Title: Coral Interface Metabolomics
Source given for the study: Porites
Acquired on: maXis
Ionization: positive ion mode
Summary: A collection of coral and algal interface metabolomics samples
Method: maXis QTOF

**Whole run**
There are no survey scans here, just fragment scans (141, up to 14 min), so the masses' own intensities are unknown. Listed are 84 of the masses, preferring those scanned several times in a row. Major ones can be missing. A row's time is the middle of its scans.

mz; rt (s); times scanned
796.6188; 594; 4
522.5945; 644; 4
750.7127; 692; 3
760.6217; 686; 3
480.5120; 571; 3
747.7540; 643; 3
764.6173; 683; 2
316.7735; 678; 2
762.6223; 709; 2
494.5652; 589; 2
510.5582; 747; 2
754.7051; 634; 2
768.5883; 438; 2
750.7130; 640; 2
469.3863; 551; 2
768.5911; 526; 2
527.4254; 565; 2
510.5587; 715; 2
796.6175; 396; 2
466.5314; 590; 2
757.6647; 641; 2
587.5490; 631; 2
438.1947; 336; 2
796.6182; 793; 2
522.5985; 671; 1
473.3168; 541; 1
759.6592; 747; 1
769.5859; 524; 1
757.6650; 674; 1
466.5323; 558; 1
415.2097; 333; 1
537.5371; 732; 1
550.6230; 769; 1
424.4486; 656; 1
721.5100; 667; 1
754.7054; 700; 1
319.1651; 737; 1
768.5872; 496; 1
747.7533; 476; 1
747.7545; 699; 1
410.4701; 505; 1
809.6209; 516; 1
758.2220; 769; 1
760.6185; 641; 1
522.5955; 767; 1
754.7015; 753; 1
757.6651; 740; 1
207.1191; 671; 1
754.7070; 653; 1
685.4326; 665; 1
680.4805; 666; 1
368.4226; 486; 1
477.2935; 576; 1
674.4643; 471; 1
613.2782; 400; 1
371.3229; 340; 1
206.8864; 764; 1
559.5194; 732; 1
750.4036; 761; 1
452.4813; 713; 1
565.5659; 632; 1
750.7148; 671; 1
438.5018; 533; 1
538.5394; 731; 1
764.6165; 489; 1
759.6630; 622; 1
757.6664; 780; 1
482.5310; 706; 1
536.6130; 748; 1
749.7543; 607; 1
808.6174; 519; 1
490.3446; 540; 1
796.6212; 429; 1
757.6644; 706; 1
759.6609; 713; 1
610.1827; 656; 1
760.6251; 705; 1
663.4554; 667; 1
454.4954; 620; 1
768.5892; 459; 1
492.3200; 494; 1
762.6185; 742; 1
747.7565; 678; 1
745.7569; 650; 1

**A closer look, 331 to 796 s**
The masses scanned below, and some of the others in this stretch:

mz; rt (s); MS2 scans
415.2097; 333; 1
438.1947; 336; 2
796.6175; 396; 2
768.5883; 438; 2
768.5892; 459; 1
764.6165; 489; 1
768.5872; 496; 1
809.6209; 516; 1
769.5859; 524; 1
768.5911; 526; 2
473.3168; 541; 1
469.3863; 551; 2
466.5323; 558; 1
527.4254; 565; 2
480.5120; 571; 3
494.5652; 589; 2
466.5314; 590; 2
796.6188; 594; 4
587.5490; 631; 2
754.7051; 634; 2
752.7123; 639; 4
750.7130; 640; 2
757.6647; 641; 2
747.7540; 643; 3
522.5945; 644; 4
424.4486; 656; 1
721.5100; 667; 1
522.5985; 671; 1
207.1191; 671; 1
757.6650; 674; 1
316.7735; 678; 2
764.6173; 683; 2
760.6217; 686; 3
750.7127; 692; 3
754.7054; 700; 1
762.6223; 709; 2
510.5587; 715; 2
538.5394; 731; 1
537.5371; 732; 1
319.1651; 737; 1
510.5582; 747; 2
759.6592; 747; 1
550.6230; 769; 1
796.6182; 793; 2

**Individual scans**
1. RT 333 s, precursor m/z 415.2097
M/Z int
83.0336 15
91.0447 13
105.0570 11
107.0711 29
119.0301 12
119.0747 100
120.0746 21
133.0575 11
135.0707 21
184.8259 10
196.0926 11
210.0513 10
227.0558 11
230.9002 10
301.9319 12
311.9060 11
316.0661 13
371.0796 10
Ion formula probably C24H31O6+. A better scan would help confirm this. Some main peaks are unassigned, so the spectrum may be mixed.

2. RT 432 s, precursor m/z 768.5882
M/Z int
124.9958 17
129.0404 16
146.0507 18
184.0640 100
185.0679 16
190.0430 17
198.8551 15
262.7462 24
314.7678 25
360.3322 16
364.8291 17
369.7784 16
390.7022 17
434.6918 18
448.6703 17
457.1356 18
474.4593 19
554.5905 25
Ion formula probably C44H83NO7P+. Some main peaks are unassigned, so the spectrum may be mixed.

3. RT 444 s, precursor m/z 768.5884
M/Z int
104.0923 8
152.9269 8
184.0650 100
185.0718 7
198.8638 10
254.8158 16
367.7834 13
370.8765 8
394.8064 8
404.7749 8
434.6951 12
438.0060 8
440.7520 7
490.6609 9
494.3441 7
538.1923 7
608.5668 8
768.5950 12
Tentatively the lipid PC 36:2 (C44H84NO8P, [M+H-H2O]+).

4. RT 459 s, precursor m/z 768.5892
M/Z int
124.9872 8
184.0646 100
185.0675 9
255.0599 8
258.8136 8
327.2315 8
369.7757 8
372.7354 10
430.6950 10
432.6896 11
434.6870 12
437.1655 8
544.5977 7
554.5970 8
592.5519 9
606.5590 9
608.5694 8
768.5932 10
Tentatively the lipid PC O-36:4 (C44H83NO7P, [M]+).
Assigned peaks: 768.5932: C44H83NO7P+ precursor; 327.2315: C22H31O2+

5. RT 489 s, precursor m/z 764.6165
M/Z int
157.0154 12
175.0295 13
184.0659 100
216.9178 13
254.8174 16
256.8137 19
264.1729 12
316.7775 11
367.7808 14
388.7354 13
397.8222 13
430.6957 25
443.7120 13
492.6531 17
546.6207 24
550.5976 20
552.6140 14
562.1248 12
Ion formula probably C42H87NO8P+. Some main peaks are unassigned, so the spectrum may be mixed.

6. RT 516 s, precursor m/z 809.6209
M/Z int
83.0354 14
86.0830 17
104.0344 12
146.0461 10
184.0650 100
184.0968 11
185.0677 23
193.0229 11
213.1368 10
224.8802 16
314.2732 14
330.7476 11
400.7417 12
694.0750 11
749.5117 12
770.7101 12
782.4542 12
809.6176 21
No annotation.

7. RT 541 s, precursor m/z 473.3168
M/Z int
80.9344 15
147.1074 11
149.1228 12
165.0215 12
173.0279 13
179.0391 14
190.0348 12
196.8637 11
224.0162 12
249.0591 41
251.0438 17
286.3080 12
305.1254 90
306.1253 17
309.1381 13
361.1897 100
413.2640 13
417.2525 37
Ion formula probably C31H41N2O2+. A better scan would help confirm this. Some main peaks are unassigned, so the spectrum may be mixed.

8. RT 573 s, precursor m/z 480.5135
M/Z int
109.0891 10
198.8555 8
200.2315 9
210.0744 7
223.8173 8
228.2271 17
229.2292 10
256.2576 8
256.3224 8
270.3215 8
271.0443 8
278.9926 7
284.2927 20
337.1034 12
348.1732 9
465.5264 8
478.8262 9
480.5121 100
Ion formula probably C32H66NO+. A better scan would help confirm this.

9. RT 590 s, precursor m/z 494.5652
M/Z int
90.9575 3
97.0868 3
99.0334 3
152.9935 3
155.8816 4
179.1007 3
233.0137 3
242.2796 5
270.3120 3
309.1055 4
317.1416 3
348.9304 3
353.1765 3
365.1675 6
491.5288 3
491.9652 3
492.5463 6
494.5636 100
Ion formula probably C34H72N+. A better scan would help confirm this.

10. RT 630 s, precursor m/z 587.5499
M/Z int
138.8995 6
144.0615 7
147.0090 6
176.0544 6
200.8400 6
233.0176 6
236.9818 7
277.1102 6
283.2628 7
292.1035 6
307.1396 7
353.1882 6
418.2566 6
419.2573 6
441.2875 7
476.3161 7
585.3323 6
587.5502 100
Ion formula probably C36H72N2NaO2+. Another ion of the same compound would help confirm this.

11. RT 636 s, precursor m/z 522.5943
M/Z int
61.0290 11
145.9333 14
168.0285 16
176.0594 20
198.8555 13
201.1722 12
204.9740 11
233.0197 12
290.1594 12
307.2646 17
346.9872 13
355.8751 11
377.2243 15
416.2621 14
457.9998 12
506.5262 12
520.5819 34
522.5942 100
Ion formula probably C36H76N+. A better scan would help confirm this. Some main peaks are unassigned, so the spectrum may be mixed.

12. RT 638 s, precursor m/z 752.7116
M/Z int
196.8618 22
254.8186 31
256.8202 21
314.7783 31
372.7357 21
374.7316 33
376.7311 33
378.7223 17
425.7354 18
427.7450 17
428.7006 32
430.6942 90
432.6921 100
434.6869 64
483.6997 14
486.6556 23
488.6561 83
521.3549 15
Ion formula probably C47H94NO5+. Some main peaks are unassigned, so the spectrum may be mixed.

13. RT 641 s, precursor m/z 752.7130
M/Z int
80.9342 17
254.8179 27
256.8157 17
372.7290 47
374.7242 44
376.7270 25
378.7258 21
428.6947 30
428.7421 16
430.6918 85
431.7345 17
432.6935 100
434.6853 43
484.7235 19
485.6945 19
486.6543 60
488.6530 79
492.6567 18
Ion formula probably C47H94NO5+. Some main peaks are unassigned, so the spectrum may be mixed.

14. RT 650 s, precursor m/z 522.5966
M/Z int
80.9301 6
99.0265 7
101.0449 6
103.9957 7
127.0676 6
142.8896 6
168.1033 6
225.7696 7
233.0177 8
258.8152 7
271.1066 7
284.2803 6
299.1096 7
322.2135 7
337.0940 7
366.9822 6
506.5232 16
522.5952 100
Ion formula probably C36H76N+.

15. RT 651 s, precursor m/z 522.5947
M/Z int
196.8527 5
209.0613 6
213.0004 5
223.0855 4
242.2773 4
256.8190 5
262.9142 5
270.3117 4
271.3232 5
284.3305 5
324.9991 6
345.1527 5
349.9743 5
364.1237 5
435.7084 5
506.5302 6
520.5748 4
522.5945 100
Ion formula probably C36H76N+. A better scan would help confirm this.

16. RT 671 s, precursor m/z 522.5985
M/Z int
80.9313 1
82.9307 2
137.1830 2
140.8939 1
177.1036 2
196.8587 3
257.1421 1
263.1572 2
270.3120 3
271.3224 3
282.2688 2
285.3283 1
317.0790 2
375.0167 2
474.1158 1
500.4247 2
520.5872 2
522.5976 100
Ion formula probably C36H76N+. A better scan would help confirm this.

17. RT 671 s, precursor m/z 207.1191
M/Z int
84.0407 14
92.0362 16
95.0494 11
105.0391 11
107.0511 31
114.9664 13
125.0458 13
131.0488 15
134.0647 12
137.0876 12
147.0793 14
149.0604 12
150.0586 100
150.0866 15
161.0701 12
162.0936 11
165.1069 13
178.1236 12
Unassigned.

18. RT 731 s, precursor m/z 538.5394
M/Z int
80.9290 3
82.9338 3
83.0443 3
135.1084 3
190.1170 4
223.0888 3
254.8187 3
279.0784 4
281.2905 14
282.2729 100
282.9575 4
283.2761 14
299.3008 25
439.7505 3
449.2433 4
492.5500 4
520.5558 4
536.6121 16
Ion formula probably C34H69N2O2+. The selected precursor is its M+1 isotope peak.

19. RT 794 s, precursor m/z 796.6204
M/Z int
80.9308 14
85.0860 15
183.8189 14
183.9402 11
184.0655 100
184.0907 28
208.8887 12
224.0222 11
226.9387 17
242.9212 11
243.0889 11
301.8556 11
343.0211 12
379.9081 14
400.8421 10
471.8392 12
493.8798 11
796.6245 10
Tentatively the lipid PC 38:2 (C46H88NO8P, [M+H-H2O]+). Some main peaks are unassigned, so the spectrum may be mixed.

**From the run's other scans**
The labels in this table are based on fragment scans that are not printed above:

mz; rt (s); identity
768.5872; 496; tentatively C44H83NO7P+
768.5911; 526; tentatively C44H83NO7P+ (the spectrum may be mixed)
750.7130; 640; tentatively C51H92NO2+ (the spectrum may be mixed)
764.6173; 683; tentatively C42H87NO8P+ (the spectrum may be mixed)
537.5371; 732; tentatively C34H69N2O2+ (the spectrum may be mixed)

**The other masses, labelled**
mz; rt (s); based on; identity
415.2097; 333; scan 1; tentatively C24H31O6+ (the spectrum may be mixed)
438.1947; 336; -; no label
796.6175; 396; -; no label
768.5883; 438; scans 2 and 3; tentatively PC 36:2, C44H84NO8P [M+H-H2O]+
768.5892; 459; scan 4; tentatively PC O-36:4, C44H83NO7P [M]+
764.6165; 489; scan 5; tentatively C42H87NO8P+ (the spectrum may be mixed)
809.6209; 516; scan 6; no label
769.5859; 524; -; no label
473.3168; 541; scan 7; tentatively C31H41N2O2+ (the spectrum may be mixed)
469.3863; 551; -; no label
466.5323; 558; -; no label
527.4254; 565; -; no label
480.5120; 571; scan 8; tentatively C32H66NO+
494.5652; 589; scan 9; tentatively C34H72N+
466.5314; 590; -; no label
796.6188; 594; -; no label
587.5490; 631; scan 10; tentatively C36H72N2NaO2+
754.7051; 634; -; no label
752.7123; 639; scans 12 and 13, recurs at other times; tentatively C47H94NO5+ (the spectrum may be mixed) (perhaps background, or a peak's tail)
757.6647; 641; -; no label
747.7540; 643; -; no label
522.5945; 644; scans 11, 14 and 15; tentatively C36H76N+ (the spectrum may be mixed)
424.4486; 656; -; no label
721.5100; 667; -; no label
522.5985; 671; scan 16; tentatively C36H76N+
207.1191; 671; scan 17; no label
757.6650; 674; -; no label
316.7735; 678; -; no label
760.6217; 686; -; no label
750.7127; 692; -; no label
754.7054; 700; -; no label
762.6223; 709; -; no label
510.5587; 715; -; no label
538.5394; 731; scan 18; perhaps an isotope peak of C34H69N2O2+
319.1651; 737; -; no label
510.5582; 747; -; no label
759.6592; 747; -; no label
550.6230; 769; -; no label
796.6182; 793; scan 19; tentatively PC 38:2, C46H88NO8P [M+H-H2O]+ (the spectrum may be mixed)